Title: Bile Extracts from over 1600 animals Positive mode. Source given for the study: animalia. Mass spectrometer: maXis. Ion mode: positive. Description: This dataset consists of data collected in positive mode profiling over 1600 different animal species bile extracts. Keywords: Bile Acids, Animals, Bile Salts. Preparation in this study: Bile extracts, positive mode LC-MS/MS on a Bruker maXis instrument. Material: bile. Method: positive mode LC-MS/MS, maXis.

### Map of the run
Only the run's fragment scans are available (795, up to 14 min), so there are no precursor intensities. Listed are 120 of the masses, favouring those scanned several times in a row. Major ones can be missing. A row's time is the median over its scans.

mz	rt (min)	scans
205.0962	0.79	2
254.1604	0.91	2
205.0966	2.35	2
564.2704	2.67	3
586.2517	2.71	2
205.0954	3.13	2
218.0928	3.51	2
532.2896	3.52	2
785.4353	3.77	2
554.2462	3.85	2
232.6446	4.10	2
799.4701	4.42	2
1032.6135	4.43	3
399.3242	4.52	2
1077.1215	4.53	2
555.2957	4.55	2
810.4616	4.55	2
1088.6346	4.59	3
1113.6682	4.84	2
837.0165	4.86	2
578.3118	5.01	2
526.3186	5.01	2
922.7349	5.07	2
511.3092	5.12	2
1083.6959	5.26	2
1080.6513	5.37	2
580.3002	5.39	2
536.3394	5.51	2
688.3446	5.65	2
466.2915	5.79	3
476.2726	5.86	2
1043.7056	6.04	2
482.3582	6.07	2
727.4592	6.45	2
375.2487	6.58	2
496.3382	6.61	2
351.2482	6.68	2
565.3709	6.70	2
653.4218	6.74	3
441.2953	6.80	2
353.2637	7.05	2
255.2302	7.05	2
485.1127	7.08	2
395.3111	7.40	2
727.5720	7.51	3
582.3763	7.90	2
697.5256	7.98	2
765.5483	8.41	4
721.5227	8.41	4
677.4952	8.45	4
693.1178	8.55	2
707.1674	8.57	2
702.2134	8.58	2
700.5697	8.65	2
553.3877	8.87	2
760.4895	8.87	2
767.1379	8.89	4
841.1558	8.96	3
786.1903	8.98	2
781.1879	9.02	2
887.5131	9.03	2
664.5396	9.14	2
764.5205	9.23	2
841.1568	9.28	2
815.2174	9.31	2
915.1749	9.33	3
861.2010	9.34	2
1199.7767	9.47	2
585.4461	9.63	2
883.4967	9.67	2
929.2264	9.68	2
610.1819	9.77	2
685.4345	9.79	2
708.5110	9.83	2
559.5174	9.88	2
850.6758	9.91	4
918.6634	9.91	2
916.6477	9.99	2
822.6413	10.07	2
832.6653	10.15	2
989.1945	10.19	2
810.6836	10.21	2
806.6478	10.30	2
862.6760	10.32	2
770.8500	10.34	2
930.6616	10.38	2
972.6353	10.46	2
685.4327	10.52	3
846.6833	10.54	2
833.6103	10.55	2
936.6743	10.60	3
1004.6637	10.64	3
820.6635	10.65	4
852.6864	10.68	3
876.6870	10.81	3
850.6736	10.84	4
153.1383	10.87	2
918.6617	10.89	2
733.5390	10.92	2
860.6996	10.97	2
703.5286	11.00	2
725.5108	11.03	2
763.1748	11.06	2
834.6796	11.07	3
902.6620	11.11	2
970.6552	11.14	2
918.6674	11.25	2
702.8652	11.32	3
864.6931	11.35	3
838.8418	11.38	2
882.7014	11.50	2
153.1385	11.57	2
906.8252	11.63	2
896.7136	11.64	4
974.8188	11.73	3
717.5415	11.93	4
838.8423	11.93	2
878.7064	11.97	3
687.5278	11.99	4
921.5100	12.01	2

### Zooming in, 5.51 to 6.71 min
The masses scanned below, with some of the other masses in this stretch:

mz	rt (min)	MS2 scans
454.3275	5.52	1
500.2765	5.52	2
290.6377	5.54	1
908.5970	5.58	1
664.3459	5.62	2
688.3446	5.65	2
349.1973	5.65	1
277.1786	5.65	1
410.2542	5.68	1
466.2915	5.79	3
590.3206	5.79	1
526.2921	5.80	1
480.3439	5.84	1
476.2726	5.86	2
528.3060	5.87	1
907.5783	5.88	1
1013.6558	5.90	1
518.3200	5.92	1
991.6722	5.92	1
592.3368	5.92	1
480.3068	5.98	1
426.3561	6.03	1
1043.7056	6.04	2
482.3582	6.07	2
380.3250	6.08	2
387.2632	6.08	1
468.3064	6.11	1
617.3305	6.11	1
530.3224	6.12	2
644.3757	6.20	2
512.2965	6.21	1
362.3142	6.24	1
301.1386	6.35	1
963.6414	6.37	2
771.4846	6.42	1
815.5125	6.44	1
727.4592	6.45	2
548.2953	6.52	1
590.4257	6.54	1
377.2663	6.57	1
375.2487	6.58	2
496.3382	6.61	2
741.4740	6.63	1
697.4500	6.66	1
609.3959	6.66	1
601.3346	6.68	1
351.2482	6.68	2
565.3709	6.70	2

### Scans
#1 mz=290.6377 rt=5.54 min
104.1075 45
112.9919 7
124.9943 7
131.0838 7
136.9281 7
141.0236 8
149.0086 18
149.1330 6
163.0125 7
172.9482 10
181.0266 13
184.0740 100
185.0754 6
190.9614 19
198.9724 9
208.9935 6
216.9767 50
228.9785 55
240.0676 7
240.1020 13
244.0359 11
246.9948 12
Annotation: No confident formula. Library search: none.

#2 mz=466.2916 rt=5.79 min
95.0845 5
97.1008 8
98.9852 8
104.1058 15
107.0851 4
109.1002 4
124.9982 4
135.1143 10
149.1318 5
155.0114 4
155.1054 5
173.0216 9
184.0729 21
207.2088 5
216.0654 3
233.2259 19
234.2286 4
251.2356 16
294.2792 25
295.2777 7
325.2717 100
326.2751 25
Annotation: The ion is C22H45NO7P+. Estimated probability 1.00.
Fragment ions: 95.0845: C7H11+; 97.1008: C7H13+; 104.1058: C5H14NO+; 109.1002: C8H13+; 149.1318: C11H17+; 155.1054: C9H15O2+; 184.0729: C5H15NO4P+; 207.2088: C15H27+; 233.2259: C17H29+; 251.2356: C17H31O+; 294.2792: C19H36NO+; 325.2717: C20H37O3+

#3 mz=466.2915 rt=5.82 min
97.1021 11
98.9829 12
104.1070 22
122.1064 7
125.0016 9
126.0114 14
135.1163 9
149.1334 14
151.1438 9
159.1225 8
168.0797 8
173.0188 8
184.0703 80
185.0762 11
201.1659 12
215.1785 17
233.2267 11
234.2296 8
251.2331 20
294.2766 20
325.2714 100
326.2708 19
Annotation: The ion is C22H45NO7P+. Estimated probability 0.99. Class: Glycerophospholipids.
Fragment ions: 97.1021: C7H13+; 98.9829: H4O4P+; 104.1070: C5H14NO+; 135.1163: C10H15+; 168.0797: C12H10N+; 215.1785: C16H23+; 233.2267: C17H29+; 294.2766: C19H36NO+; 325.2714: C20H37O3+

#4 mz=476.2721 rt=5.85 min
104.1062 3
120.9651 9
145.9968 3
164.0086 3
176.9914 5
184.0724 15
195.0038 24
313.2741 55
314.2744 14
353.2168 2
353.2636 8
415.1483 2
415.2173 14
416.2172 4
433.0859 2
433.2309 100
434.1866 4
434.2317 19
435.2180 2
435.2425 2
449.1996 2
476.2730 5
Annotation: Tentative: LPE 16:0 (C21H44NO7P, [M+Na]+).
Fragment ions: 145.9968: C2H6NNaO3P+; 164.0086: C2H8NNaO4P+; 176.9914: C3H7NaO5P+; 313.2741: C19H37O3+; 353.2636: C19H38NaO4+; 415.2173: C19H37NaO6P+ loss of C2H7NO; 433.2309: C19H39NaO7P+ loss of C2H5N; 476.2730: C21H44NNaO7P+ precursor

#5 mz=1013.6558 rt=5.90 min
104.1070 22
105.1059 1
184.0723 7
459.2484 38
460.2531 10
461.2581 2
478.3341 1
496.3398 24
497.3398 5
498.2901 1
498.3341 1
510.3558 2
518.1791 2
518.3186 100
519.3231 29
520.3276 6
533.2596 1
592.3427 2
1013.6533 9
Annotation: The ion is C48H100N2NaO14P2+. Estimated probability 0.99.
Fragment ions: 104.1070: C5H14NO+; 1013.6533: C48H100N2NaO14P2+ precursor

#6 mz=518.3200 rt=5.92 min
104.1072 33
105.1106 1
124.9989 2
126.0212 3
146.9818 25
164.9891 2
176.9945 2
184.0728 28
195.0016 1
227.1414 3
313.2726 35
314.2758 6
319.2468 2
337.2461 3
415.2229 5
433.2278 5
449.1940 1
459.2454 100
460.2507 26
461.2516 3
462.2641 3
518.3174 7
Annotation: Lipid LPC 16:0 (C24H50NO7P, [M+Na]+); chains and positions are not fixed. Estimated probability 0.95.
Fragment ions: 104.1072: C5H14NO+; 146.9818: C2H5NaO4P+; 313.2726: C19H37O3+; 433.2278: C19H39NaO7P+ loss of C5H11N; 459.2454: C21H41NaO7P+ loss of C3H9N; 518.3174: C24H50NNaO7P+ precursor

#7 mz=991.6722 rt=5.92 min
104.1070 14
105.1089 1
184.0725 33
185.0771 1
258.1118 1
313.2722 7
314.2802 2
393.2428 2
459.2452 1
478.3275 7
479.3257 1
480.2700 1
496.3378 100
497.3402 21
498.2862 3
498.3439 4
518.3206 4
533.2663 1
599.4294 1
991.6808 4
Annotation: Comes out with scan 6, and together they fit one molecule, C24H50NO7P, as [M+Na]+ there and [2M+H]+ here. So this ion is probably C48H101N2O14P2+.
Fragment ions: 104.1070: C5H14NO+; 184.0725: C5H15NO4P+; 313.2722: C19H37O3+

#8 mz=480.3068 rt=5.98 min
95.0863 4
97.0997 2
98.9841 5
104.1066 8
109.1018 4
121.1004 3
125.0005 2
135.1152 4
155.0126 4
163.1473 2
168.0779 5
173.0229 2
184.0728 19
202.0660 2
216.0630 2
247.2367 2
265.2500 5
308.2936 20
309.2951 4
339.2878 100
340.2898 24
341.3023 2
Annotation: The ion is C23H47NO7P+. Estimated probability 1.00.
Fragment ions: 98.9841: H4O4P+; 104.1066: C5H14NO+; 168.0779: C5H15NO3P+; 184.0728: C5H15NO4P+; 265.2500: C18H33O+; 308.2936: C20H38NO+; 339.2878: C21H39O3+

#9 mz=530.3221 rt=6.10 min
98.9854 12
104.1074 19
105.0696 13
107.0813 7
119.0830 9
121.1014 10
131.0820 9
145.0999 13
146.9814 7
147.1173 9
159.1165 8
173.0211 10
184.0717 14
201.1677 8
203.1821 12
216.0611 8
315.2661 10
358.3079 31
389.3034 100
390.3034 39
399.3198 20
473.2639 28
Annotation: The ion is C27H49NO7P+. Estimated probability 1.00. Class: Glycerophospholipids.
Fragment ions: 104.1074: C5H14NO+; 105.0696: C8H9+; 121.1014: C9H13+; 145.0999: C11H13+; 147.1173: C11H15+; 159.1165: C12H15+; 173.0211: C3H10O6P+; 184.0717: C5H15NO4P+; 216.0611: C5H15NO6P+; 315.2661: C22H35O+; 358.3079: C24H40NO+; 389.3034: C25H41O3+; 473.2639: C24H42O7P+ loss of C3H7N

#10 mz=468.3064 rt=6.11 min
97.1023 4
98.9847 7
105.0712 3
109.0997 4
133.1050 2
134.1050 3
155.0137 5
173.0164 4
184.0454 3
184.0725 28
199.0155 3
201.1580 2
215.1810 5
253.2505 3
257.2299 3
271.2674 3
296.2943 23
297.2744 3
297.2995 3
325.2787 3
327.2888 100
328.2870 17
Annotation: The ion is C22H47NO7P+. Estimated probability 1.00.
Fragment ions: 98.9847: H4O4P+; 109.0997: C8H13+; 184.0725: C5H15NO4P+; 296.2943: C19H38NO+; 327.2888: C20H39O3+

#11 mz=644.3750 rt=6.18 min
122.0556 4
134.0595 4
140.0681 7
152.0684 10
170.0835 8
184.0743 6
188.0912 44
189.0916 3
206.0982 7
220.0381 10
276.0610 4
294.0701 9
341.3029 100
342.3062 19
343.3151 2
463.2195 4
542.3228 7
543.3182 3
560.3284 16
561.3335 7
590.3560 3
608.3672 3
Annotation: C29H59NO12P+; most likely C29H58NO12P as [M+H]+. No structure assigned. Estimated probability 0.93.
Possible structures for C29H58NO12P [M+H]+ (probability): CCCCCCCCCCCCCCCCCC(=O)OCC(O)COP(=O)(O)OCCNCC1(O)OCC(O)C(O)C1O (0.32); CCCCCCCCCCCCCCCCCC(=O)OC(CO)COP(=O)(O)OCCNCC1(O)OCC(O)C(O)C1O (0.17); something else (0.51)
Fragment ions: 188.0912: C8H14NO4+; 341.3029: C21H41O3+; 542.3228: C28H49NO7P+

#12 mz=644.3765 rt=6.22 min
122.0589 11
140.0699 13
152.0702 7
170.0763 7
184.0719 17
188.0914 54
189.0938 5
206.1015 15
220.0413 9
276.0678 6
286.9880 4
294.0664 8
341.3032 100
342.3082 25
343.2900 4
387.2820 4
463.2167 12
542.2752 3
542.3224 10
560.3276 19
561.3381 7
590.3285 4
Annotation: C29H59NO12P+; most likely C29H58NO12P as [M+H]+. No structure assigned. Estimated probability 0.92.
Possible structures for C29H58NO12P [M+H]+ (probability): CCCCCCCCCCCCCCCCCC(=O)OCC(O)COP(=O)(O)OCCNCC1(O)OCC(O)C(O)C1O (0.32); CCCCCCCCCCCCCCCCCC(=O)OC(CO)COP(=O)(O)OCCNCC1(O)OCC(O)C(O)C1O (0.17); something else (0.51)
Fragment ions: 122.0589: C7H8NO+; 140.0699: C7H10NO2+; 152.0702: C8H10NO2+; 184.0719: C5H15NO4P+; 188.0914: C8H14NO4+; 206.1015: C8H16NO5+; 341.3032: C21H41O3+; 542.3224: C28H49NO7P+; 561.3381: C25H54O11P+ loss of C4H5NO; 590.3285: C25H53NO12P+ loss of C4H6

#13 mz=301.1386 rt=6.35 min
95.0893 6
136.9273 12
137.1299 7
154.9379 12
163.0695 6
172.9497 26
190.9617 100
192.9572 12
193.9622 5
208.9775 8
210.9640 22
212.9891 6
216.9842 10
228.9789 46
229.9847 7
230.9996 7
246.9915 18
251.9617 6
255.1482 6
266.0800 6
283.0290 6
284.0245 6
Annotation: Ion formula probably C16H22NaO4+. Another ion of the same compound would help confirm this. Much of the strong signal is not assigned to this ion.

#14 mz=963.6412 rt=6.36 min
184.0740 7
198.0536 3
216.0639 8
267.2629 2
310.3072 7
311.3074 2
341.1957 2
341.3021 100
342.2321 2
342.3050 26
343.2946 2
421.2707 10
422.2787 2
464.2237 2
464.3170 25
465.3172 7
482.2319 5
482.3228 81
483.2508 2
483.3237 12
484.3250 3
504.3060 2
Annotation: The ion is C46H97N2O14P2+. Estimated probability 0.95.
Fragment ions: 310.3072: C20H40NO+; 341.3021: C21H41O3+

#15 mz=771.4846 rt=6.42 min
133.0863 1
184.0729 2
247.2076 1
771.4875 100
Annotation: A weak lead: PS 34:5, C40H68NO10P, [M+NH4]+. A better scan would help confirm this. Estimated probability 0.61.
Fragment ions: 184.0729: C5H15NO4P+; 771.4875: C40H72N2O10P+ precursor

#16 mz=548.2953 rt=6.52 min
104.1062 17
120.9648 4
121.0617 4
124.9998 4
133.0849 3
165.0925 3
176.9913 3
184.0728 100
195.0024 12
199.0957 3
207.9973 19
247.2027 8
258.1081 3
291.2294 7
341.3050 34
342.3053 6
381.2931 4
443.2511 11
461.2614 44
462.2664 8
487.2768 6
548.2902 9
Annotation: Ion formula probably C24H48NNaO9P+. Estimated probability 0.58.
Fragment ions: 104.1062: C5H14NO+; 121.0617: C6H10NaO+; 195.0024: C3H9NaO6P+; 207.9973: C3H8NNaO6P+; 247.2027: C15H28NaO+; 341.3050: C21H41O3+; 487.2768: C23H45NaO7P+ loss of CH3NO2; 548.2902: C24H48NNaO9P+ precursor

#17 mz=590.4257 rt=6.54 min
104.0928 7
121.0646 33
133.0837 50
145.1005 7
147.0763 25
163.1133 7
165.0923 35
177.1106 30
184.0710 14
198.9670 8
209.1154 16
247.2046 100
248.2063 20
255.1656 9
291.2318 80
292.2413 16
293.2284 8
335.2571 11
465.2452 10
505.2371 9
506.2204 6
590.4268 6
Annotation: Tentatively CCCCCCCCCc1ccc(OCCOCCOCCOCCOCCOCCOCCOCCO)cc1 (C31H56O9, [M+NH4]+). A better scan would help confirm this. Estimated probability 0.57.
Possible structures for C31H56O9 [M+NH4]+ (probability): CCCCCCCCCc1ccc(OCCOCCOCCOCCOCCOCCOCCOCCO)cc1 (0.57); something else (0.43)
Fragment ions: 121.0646: C8H9O+; 145.1005: C11H13+; 209.1154: C12H17O3+; 247.2046: C17H27O+; 291.2318: C19H31O2+; 590.4268: C31H60NO9+ precursor

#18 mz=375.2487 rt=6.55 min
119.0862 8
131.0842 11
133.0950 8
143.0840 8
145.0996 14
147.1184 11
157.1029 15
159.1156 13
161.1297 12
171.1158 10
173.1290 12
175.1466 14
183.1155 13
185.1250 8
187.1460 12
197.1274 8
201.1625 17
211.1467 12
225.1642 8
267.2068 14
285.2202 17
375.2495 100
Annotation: Ion formula probably C23H35O4+. A better scan would help confirm this. Estimated probability 0.73.
Possible structures for C23H34O4 [M+H]+ (probability): Rostafuroxin, CC12CCC(O)CC1CCC1C2CCC2(C)C(O)(c3ccoc3)CCC12O (0.05); CC(=O)OC1CCC2(C)C3CCC4(C)C(C(C)=O)CCC4C3CC3OC32C1 (0.03); CC(=O)OC1CCC2(C)C(=CCC3C4CCC(C(C)=O)C4(C)CCC32O)C1 (0.03); something else (0.89)
Fragment ions: 119.0862: C9H11+; 131.0842: C10H11+; 143.0840: C11H11+; 145.0996: C11H13+; 159.1156: C12H15+; 171.1158: C13H15+; 175.1466: C13H19+; 183.1155: C14H15+; 187.1460: C14H19+; 201.1625: C15H21+; 211.1467: C16H19+; 225.1642: C17H21+; 285.2202: C20H29O+ loss of C3H6O3; 375.2495: C23H35O4+ precursor

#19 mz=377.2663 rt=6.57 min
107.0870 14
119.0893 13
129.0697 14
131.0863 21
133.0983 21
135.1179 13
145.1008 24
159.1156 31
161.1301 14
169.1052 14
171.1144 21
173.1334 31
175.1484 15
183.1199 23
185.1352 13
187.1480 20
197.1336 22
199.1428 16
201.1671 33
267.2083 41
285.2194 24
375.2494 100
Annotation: C23H37O4+; most likely C23H36O4 as [M+H]+. No structure assigned.

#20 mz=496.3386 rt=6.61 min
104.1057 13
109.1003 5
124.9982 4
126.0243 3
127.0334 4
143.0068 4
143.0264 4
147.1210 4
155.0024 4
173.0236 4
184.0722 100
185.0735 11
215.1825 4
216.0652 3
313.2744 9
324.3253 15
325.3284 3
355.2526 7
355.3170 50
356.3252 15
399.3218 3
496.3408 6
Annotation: The ion is C24H51NO7P+. Estimated probability 1.00. Class: Glycerophospholipids.
Fragment ions: 104.1057: C5H14NO+; 109.1003: C8H13+; 184.0722: C5H15NO4P+; 313.2744: C19H37O3+; 324.3253: C21H42NO+; 355.3170: C22H43O3+; 496.3408: C24H51NO7P+ precursor

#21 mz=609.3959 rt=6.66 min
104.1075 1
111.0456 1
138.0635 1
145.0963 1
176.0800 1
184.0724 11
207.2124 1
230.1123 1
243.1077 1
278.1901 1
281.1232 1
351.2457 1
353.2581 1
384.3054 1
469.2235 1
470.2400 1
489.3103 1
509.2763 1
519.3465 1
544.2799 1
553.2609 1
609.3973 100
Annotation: Fragments with one fitting formula: 145.0963 C6H13N2O2+, 104.1075 C5H14NO+. No confident formula. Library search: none.

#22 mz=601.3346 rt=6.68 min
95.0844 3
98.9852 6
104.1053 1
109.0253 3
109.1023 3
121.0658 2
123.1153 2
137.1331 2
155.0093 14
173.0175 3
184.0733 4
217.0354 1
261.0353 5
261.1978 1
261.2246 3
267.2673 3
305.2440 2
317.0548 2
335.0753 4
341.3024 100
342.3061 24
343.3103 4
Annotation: Probably LPI 18:0, C27H53O12P, as [M+H]+. Estimated probability 0.77.
Fragment ions: 155.0093: C3H8O5P+; 261.0353: C6H14O9P+; 341.3024: C21H41O3+

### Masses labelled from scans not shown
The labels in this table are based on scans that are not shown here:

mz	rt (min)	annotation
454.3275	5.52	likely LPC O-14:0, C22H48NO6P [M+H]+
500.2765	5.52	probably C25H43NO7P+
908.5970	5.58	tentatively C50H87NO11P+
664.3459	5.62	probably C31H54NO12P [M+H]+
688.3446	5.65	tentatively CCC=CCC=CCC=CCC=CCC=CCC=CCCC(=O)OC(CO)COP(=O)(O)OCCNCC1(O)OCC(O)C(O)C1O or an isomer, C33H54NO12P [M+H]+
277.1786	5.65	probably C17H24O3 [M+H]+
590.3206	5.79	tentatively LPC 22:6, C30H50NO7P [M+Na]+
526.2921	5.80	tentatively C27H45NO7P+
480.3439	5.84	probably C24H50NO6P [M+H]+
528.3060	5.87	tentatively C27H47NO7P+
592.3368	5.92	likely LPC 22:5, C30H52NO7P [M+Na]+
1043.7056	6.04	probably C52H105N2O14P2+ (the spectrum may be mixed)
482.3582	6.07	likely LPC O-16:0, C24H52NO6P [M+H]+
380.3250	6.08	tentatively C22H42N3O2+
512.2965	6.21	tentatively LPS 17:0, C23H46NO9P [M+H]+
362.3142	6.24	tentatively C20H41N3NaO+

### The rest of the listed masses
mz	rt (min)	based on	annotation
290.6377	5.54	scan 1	unknown
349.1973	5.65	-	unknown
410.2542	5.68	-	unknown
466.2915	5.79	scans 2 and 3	C22H45NO7P+
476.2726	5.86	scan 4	tentatively LPE 16:0 or an isomer, C21H44NO7P [M+Na]+
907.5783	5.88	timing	probably [2M+H]+ of the molecule that gives 476.2726 (tentatively LPE 16:0 or an isomer)
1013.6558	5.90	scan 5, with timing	probably [2M+Na]+ of the molecule that gives 518.3200 (LPC 16:0)
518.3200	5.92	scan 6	LPC 16:0, C24H50NO7P [M+Na]+
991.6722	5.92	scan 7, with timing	probably [2M+H]+ of the molecule that gives 518.3200 (LPC 16:0)
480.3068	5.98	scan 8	C23H47NO7P+
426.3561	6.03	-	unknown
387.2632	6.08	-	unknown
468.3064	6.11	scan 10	C22H47NO7P+
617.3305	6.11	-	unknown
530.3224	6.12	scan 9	C27H49NO7P+
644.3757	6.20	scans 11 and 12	probably C29H58NO12P [M+H]+
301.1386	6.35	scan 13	tentatively C16H22NaO4+ (the spectrum may be mixed)
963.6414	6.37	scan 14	C46H97N2O14P2+
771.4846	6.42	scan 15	tentatively PS 34:5, C40H68NO10P [M+NH4]+
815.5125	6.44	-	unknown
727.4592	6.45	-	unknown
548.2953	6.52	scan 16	tentatively C24H48NNaO9P+
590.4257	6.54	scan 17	tentatively CCCCCCCCCc1ccc(OCCOCCOCCOCCOCCOCCOCCOCCO)cc1, C31H56O9 [M+NH4]+, usually a lab contaminant
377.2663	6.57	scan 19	probably C23H36O4 [M+H]+
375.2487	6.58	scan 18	tentatively C23H35O4+
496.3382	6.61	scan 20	C24H51NO7P+
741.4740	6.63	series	likely an ethoxylated polymer, in a series 44.026 Da apart in neutral mass
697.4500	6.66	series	likely an ethoxylated polymer, in a series 44.026 Da apart in neutral mass
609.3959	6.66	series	likely an ethoxylated polymer, in a series 44.026 Da apart in neutral mass
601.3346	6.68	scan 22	likely LPI 18:0, C27H53O12P [M+H]+
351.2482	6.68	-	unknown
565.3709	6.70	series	likely an ethoxylated polymer, in a series 44.026 Da apart in neutral mass

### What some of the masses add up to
- At 5.86 min, 2 masses probably come from one molecule, tentatively LPE 16:0 or an isomer (C21H44NO7P): 476.2726 [M+Na]+ and 907.5783 [2M+H]+.
- At 5.92 min, 3 masses probably come from one molecule, LPC 16:0 (C24H50NO7P): 518.3200 [M+Na]+, 991.6722 [2M+H]+ and 1013.6558 [2M+Na]+.